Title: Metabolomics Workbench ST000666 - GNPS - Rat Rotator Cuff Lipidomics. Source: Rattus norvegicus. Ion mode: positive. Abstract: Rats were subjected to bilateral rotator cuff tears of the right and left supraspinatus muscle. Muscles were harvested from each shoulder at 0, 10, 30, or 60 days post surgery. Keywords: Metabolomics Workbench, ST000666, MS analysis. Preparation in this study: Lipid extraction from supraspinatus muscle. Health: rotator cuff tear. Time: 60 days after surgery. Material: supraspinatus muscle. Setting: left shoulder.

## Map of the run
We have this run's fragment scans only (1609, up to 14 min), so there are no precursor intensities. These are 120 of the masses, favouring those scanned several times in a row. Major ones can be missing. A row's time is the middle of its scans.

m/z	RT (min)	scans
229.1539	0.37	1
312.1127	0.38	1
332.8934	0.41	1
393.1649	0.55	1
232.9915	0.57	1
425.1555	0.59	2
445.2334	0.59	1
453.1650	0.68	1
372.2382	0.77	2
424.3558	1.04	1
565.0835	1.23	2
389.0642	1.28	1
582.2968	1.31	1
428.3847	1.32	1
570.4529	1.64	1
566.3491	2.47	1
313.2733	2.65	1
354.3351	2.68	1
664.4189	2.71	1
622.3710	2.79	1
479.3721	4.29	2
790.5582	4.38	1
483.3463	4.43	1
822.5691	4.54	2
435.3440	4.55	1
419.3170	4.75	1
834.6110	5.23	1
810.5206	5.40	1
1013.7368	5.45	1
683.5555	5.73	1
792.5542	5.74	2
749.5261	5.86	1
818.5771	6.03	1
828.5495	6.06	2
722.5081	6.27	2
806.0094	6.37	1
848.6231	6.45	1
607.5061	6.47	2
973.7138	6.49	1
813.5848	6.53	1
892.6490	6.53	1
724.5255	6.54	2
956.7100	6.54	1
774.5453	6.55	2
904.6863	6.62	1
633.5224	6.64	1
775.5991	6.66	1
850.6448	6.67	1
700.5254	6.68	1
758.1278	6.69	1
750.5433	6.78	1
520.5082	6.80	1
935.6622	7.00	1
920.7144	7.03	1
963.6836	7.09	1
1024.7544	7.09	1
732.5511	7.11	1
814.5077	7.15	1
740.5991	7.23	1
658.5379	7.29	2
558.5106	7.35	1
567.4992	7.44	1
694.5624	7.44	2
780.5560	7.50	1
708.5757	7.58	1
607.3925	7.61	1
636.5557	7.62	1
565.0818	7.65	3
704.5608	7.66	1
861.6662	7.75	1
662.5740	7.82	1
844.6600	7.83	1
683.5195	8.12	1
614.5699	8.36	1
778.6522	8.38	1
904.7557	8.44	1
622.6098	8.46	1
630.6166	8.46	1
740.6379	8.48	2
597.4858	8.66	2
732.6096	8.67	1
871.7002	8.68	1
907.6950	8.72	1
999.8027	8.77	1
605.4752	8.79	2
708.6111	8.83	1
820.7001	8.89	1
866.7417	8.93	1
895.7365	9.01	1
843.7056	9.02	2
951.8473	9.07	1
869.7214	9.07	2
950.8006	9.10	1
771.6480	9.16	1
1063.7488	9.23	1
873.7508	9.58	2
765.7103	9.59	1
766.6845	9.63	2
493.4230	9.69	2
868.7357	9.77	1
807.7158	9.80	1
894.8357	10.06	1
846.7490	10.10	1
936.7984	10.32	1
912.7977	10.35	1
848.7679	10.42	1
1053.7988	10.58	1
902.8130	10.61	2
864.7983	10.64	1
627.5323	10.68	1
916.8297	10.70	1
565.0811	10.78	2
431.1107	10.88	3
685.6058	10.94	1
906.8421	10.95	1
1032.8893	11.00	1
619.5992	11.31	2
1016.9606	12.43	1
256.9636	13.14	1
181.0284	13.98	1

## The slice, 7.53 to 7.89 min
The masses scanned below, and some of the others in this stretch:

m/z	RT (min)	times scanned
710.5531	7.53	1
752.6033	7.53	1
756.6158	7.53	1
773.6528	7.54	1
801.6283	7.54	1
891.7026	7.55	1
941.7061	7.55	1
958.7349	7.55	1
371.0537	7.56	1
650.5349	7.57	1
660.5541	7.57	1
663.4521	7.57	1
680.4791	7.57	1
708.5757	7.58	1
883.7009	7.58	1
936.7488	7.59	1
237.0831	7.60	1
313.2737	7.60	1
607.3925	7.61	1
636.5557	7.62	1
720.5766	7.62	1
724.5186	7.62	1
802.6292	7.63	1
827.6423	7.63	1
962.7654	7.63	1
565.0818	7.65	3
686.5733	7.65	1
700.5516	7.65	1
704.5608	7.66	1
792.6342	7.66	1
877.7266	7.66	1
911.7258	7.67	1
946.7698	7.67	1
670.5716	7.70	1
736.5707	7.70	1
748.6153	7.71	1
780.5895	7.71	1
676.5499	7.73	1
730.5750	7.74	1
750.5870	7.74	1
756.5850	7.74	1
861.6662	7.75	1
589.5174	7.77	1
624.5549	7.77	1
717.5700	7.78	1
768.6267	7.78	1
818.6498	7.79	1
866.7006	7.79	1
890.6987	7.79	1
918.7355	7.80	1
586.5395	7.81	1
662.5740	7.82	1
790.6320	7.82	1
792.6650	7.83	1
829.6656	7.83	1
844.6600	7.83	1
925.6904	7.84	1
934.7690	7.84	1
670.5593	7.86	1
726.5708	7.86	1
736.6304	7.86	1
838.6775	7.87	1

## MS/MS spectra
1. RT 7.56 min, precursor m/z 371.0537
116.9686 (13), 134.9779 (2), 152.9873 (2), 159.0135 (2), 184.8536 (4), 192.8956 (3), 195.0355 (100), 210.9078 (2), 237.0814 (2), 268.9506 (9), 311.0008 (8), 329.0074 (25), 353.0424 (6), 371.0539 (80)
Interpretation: Reads as metal adduct ion. Confidence 0.78.

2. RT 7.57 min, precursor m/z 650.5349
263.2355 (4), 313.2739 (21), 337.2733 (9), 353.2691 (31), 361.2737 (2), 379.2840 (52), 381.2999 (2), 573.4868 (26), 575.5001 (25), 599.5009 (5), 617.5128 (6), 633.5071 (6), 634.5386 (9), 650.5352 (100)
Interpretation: Tentative composition C39H72NO6+.
Annotated peaks:
- 263.2355: C18H31O+
- 313.2739: C19H37O3+
- 337.2733: C21H37O3+
- 353.2691: C21H37O4+
- 361.2737: C23H37O3+
- 379.2840: C23H39O4+
- 381.2999: C23H41O4+
- 573.4868: C37H65O4+ loss of C2H7NO2
- 575.5001: C37H67O4+ loss of C2H5NO2
- 633.5071: C39H69O6+ loss of NH3
- 650.5352: C39H72NO6+ (precursor)

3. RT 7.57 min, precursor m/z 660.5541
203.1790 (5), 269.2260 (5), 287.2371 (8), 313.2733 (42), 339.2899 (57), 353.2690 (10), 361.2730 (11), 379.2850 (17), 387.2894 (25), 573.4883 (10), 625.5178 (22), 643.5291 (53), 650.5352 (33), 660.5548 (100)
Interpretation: diacylglycerol; DG 38:5; C41H70O5; [M+NH4]+.
Annotated peaks:
- 203.1790: C15H23+
- 269.2260: C20H29+
- 287.2371: C20H31O+
- 313.2733: C19H37O3+
- 339.2899: C21H39O3+
- 353.2690: C21H37O4+
- 361.2730: C23H37O3+
- 379.2850: C23H39O4+
- 387.2894: C25H39O3+
- 573.4883: C37H65O4+ loss of C4H9NO
- 625.5178: C41H69O4+ loss of H2O + NH3
- 643.5291: C41H71O5+ loss of NH3
- 660.5548: C41H74NO5+ (precursor)

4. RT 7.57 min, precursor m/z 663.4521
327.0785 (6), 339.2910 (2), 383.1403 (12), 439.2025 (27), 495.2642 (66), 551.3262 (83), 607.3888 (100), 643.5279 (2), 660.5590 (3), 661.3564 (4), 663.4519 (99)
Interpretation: C42H63O4P, seen as [M+H]+. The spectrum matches Tris(2,4-di-tert-butylphenyl)phosphate, CC(C)(C)c1ccc(OP(=O)(Oc2ccc(C(C)(C)C)cc2C(C)(C)C)Oc2ccc(C(C)(C)C)cc2C(C)(C)C)c(C(C)(C)C)c1 (MSI level 2). Stereochemistry is not determined. Class: Organic acids and derivatives / Organic phosphoric acids and derivatives.
Annotated peaks:
- 383.1403: C22H24O4P+
- 439.2025: C26H32O4P+
- 495.2642: C30H40O4P+
- 551.3262: C34H48O4P+
- 607.3888: C38H56O4P+ loss of C4H8
- 663.4519: C42H64O4P+ (precursor)

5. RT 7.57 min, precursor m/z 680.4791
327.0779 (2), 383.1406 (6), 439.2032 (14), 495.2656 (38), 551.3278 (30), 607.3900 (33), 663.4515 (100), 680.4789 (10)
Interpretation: Elutes with scan 4, and together they fit one molecule, C42H63O4P, as [M+H]+ there and [M+NH4]+ here. Likely Tris(2,4-di-tert-butylphenyl)phosphate, CC(C)(C)c1ccc(OP(=O)(Oc2ccc(C(C)(C)C)cc2C(C)(C)C)Oc2ccc(C(C)(C)C)cc2C(C)(C)C)c(C(C)(C)C)c1 (C42H63O4P, [M+NH4]+). Confidence 0.73. Class: Organic phosphoric acids and derivatives.
Annotated peaks:
- 383.1406: C22H24O4P+
- 439.2032: C26H32O4P+
- 495.2656: C30H40O4P+
- 551.3278: C34H48O4P+
- 607.3900: C38H56O4P+ loss of C4H11N
- 663.4515: C42H64O4P+ loss of NH3
- 680.4789: C42H67NO4P+ (precursor)
Candidates for C42H63O4P [M+NH4]+, with the chance of each:
- Tris(2,4-di-tert-butylphenyl)phosphate, CC(C)(C)c1ccc(OP(=O)(Oc2ccc(C(C)(C)C)cc2C(C)(C)C)Oc2ccc(C(C)(C)C)cc2C(C)(C)C)c(C(C)(C)C)c1, p=0.73
- tris(3,5-ditert-butylphenyl) phosphate, CC(C)(C)c1cc(OP(=O)(Oc2cc(C(C)(C)C)cc(C(C)(C)C)c2)Oc2cc(C(C)(C)C)cc(C(C)(C)C)c2)cc(C(C)(C)C)c1, p=0.04
- other, p=0.23

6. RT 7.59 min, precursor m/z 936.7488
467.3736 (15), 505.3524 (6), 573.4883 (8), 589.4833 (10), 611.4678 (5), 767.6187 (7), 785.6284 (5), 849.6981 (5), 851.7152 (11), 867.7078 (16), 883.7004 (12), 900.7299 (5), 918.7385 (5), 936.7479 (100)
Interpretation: Mass differences fit H2O to 918.7385, 2 H2O to 900.7299. Formula: undetermined. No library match.

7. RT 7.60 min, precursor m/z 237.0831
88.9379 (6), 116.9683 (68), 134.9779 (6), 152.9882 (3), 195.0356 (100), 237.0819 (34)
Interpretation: Reads as inorganic or metal-containing ion. Confidence 0.93.

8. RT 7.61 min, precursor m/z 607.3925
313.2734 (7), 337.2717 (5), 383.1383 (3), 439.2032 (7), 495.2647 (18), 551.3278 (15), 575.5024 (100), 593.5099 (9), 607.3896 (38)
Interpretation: Tentative composition C38H56O4P+. This scan alone may not settle the call. Much of the strong signal is not assigned to this ion.

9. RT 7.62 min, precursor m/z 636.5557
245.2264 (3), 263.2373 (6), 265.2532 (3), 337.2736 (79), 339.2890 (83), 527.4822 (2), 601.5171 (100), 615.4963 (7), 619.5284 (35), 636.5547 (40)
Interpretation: DG 18:1_18:2, C39H70O5, [M+NH4]+; diacylglycerol by its class-specific fragments. Double-bond positions are not determined.
Annotated peaks:
- 263.2373: C18H31O+
- 337.2736: C21H37O3+
- 339.2890: C21H39O3+
- 601.5171: C39H69O4+ loss of H2O + NH3
- 619.5284: C39H71O5+ loss of NH3

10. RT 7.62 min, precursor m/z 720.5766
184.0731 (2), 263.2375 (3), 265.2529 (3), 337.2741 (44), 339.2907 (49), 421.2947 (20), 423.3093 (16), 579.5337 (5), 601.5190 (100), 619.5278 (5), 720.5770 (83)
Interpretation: Tentative formulas, best first: C43H78NO7+, score 0.67. Assuming C43H78NO7+: assigned ions: 619.5278 C39H71O5+, 601.5190 C39H69O4+, 579.5337 C37H71O4+, 423.3093 C25H43O5+, 421.2947 C25H41O5+, 339.2907 C21H39O3+, 337.2741 C21H37O3+. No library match.

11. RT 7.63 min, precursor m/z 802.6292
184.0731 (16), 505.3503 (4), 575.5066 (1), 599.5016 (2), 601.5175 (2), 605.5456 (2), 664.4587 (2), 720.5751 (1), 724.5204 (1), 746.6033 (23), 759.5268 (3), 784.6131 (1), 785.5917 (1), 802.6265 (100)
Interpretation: Fragments are those of a phosphatidylcholine. Mass fits PC 37:1, C45H88NO8P, as [M+H]+. Sum composition; the individual chains are not resolved.
Annotated peaks:
- 184.0731: C5H15NO4P+
- 575.5066: C37H67O4+
- 746.6033: C42H85NO7P+ loss of C3H4O
- 802.6265: C45H89NO8P+ (precursor)

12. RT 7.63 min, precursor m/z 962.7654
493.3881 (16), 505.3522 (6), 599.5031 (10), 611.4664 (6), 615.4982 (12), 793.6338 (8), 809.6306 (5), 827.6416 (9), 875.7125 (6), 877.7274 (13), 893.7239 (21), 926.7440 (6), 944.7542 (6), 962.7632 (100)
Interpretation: Mass differences fit H2O to 944.7542, 2 H2O to 926.7440. Formula: undetermined. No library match.

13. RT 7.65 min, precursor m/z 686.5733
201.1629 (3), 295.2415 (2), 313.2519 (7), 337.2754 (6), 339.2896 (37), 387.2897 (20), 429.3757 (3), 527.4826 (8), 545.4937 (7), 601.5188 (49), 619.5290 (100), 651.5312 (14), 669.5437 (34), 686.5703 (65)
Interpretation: diacylglycerol; DG 18:1_22:5; C43H72O5; [M+NH4]+. Double-bond positions are not determined.
Annotated peaks:
- 313.2519: C22H33O+
- 337.2754: C21H37O3+
- 339.2896: C21H39O3+
- 387.2897: C25H39O3+
- 527.4826: C36H63O2+
- 545.4937: C36H65O3+
- 601.5188: C39H69O4+ loss of C4H7NO
- 619.5290: C39H71O5+ loss of C4H5N
- 651.5312: C43H71O4+ loss of H2O + NH3
- 669.5437: C43H73O5+ loss of NH3
- 686.5703: C43H76NO5+ (precursor)

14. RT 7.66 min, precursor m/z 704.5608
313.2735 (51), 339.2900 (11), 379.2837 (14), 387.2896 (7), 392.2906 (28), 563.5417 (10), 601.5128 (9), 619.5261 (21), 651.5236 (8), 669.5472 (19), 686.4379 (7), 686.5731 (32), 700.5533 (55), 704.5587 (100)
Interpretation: Tentative composition C39H79NO7P+. This scan alone may not settle the call. Confidence 0.79.
Annotated peaks:
- 313.2735: C19H37O3+
- 339.2900: C21H39O3+
- 379.2837: C23H39O4+
- 387.2896: C25H39O3+
- 392.2906: C20H43NO4P+
- 563.5417: C37H71O3+
- 704.5587: C39H79NO7P+ (precursor)

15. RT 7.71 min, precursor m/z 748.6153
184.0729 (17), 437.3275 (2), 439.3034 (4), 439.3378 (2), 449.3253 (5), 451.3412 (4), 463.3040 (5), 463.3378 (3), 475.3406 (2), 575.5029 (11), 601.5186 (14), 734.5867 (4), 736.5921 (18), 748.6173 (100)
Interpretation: Level 3: PC O-34:0 | C42H86NO7P | [M+H]+. Sum composition; the individual chains are not resolved.
Annotated peaks:
- 184.0729: C5H15NO4P+
- 601.5186: C39H69O4+
- 748.6173: C42H87NO7P+ (precursor)

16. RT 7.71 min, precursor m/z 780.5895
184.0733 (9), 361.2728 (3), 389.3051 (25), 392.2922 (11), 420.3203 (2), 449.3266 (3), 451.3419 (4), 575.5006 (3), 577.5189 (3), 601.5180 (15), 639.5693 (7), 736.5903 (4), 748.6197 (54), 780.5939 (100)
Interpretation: Composition C45H83NO7P+; not identified further. Confidence 0.99. Class: Glycerophospholipids.
Annotated peaks:
- 184.0733: C5H15NO4P+
- 361.2728: C23H37O3+
- 389.3051: C25H41O3+
- 575.5006: C37H67O4+
- 577.5189: C37H69O4+
- 601.5180: C39H69O4+
- 639.5693: C43H75O3+
- 780.5939: C45H83NO7P+ (precursor)

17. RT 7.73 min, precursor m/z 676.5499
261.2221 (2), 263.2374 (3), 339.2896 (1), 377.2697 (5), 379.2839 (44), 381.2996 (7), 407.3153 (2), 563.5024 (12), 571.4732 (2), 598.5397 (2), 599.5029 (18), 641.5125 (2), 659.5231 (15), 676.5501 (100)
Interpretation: Composition C41H74NO6+; not identified further. Confidence 1.00. Class: Glycerolipids.
Annotated peaks:
- 261.2221: C18H29O+
- 263.2374: C18H31O+
- 377.2697: C23H37O4+
- 379.2839: C23H39O4+
- 381.2996: C23H41O4+
- 563.5024: C36H67O4+
- 571.4732: C37H63O4+
- 599.5029: C39H67O4+ loss of C2H7NO2
- 659.5231: C41H71O6+ loss of NH3
- 676.5501: C41H74NO6+ (precursor)

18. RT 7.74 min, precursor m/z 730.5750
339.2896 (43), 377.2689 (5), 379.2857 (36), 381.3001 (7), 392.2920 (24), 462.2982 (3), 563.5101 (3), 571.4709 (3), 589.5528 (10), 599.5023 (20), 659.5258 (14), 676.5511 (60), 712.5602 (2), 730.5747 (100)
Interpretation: Tentative composition C41H81NO7P+. Confidence 0.66. Class: Glycerophospholipids.
Annotated peaks:
- 339.2896: C21H39O3+
- 377.2689: C23H37O4+
- 379.2857: C23H39O4+
- 381.3001: C23H41O4+
- 462.2982: C23H45NO6P+
- 589.5528: C39H73O3+
- 599.5023: C39H67O4+
- 730.5747: C41H81NO7P+ (precursor)

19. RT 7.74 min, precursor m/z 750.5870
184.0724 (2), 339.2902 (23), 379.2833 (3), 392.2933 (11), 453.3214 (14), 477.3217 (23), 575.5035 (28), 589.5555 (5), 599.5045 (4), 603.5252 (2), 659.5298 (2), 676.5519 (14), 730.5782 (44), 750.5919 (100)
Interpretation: Tentative composition C44H80NO8+. Confidence 0.58.
Annotated peaks:
- 339.2902: C21H39O3+
- 379.2833: C23H39O4+
- 392.2933: C27H38NO+
- 453.3214: C26H45O6+
- 477.3217: C28H45O6+
- 575.5035: C37H67O4+
- 589.5555: C39H73O3+
- 599.5045: C39H67O4+
- 659.5298: C41H71O6+ loss of C3H9NO2
- 676.5519: C41H74NO6+ loss of C3H6O2
- 750.5919: C44H80NO8+ (precursor)

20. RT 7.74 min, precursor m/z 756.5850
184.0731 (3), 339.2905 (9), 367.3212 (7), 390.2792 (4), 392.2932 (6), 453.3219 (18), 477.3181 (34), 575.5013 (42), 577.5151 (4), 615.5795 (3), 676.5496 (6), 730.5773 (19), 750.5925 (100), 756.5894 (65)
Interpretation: Tentative composition C43H83NO7P+. This scan alone may not settle the call.

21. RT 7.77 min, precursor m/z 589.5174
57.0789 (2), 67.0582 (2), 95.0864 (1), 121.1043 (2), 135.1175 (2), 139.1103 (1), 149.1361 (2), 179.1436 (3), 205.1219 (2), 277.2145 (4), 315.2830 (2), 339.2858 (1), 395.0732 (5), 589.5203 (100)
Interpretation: Tentative composition C38H69O4+.

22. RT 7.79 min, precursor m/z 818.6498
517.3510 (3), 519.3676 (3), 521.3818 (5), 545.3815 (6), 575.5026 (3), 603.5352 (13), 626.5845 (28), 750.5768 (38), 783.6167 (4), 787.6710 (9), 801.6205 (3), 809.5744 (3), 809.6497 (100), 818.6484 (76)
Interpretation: Tentative composition C47H89NNaO8+. Another ion of the same compound would help confirm this.

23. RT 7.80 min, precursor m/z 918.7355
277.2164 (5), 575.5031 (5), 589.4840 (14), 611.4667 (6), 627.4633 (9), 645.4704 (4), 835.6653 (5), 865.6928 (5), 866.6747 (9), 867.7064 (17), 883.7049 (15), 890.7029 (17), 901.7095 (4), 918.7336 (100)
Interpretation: Tentative composition C55H100NO9+. Confidence 0.58.
Annotated peaks:
- 277.2164: C18H29O2+
- 575.5031: C37H67O4+
- 589.4840: C37H65O5+
- 645.4704: C39H65O7+
- 835.6653: C50H91O9+ loss of C5H9N
- 865.6928: C55H93O7+ loss of 2 H2O + NH3
- 883.7049: C55H95O8+ loss of H2O + NH3
- 890.7029: C53H96NO9+ loss of C2H4
- 901.7095: C55H97O9+ loss of NH3
- 918.7336: C55H100NO9+ (precursor)

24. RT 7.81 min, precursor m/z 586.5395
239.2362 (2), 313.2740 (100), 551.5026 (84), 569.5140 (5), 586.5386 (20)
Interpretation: diacylglycerol; DG 16:0_16:0; C35H68O5; [M+NH4]+.
Annotated peaks:
- 313.2740: C19H37O3+
- 551.5026: C35H67O4+ loss of H2O + NH3
- 569.5140: C35H69O5+ loss of NH3
- 586.5386: C35H72NO5+ (precursor)

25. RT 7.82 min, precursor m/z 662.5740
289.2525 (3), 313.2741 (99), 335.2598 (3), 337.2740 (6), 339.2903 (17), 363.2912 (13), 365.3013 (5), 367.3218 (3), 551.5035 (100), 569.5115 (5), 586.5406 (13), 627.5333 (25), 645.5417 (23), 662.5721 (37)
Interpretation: Tentative formulas, best first: C41H76NO5+, score 0.26. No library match.

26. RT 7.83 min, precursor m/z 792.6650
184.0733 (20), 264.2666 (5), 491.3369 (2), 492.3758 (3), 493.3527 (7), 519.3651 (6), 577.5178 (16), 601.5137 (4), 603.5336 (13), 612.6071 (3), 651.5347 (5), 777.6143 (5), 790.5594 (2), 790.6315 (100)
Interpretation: Tentative composition C48H90NO7+.

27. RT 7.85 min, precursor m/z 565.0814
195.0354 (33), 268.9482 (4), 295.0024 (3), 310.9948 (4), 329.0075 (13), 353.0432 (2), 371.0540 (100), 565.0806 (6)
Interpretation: Tentative formulas, best first: C16H27N2O16P2+, score 0.15. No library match.

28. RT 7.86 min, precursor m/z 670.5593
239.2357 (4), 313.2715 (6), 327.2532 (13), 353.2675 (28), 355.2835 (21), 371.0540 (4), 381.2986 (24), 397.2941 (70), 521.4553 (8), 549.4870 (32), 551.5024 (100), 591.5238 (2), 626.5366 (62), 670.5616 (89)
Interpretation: Tentative composition C39H76NO7+. Confidence 0.74.
Annotated peaks:
- 313.2715: C19H37O3+
- 327.2532: C19H35O4+
- 353.2675: C21H37O4+
- 355.2835: C21H39O4+
- 381.2986: C23H41O4+
- 397.2941: C23H41O5+
- 521.4553: C33H61O4+
- 549.4870: C35H65O4+
- 551.5024: C35H67O4+
- 626.5366: C37H72NO6+ loss of C2H4O
- 670.5616: C39H76NO7+ (precursor)

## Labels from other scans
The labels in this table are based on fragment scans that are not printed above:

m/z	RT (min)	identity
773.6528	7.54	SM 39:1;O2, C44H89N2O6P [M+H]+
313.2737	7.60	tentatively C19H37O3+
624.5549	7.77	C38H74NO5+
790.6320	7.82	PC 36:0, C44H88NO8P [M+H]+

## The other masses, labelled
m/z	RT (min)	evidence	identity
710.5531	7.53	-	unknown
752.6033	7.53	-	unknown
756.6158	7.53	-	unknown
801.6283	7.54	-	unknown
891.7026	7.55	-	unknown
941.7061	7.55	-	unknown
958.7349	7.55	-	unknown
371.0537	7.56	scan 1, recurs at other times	probably a metal adduct ion (perhaps background, or a peak's tail)
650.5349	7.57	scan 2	tentatively C39H72NO6+
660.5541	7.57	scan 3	DG 38:5, C41H70O5 [M+NH4]+
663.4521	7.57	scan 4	putatively Tris(2,4-di-tert-butylphenyl)phosphate, C42H63O4P [M+H]+, usually a lab contaminant
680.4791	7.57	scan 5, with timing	probably [M+NH4]+ of the molecule that gives 663.4521 (putatively Tris(2,4-di-tert-butylphenyl)phosphate), usually a lab contaminant
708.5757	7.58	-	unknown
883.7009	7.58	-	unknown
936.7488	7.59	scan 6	unknown
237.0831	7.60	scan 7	probably an inorganic or metal-containing ion
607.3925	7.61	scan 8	tentatively C38H56O4P+ (the spectrum may be mixed)
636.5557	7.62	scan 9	DG 18:1_18:2, C39H70O5 [M+NH4]+
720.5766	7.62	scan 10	unknown
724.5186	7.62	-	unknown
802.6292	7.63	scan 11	PC 37:1, C45H88NO8P [M+H]+
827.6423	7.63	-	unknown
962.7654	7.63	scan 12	unknown
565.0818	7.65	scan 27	unknown
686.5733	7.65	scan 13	DG 18:1_22:5, C43H72O5 [M+NH4]+
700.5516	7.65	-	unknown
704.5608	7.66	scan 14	tentatively C39H79NO7P+
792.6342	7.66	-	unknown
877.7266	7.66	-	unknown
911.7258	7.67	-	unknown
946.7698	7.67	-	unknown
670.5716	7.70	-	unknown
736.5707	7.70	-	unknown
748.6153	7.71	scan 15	PC O-34:0, C42H86NO7P [M+H]+
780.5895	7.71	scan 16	C45H83NO7P+
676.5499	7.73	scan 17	C41H74NO6+
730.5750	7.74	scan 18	tentatively C41H81NO7P+
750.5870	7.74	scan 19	tentatively C44H80NO8+
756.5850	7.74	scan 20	tentatively C43H83NO7P+
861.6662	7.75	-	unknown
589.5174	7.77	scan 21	tentatively C38H69O4+
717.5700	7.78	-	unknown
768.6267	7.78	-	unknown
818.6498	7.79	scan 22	tentatively C47H89NNaO8+
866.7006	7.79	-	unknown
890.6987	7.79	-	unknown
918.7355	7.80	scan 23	tentatively C55H100NO9+
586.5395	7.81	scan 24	DG 16:0_16:0, C35H68O5 [M+NH4]+
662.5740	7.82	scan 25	unknown
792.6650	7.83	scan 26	tentatively C48H90NO7+
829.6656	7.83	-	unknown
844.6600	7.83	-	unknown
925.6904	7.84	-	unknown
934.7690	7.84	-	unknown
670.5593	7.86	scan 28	tentatively C39H76NO7+
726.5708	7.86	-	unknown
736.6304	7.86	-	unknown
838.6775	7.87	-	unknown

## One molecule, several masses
- At 7.57 min, 2 masses probably come from one molecule, putatively Tris(2,4-di-tert-butylphenyl)phosphate (C42H63O4P), usually a lab contaminant: 663.4521 [M+H]+ and 680.4791 [M+NH4]+.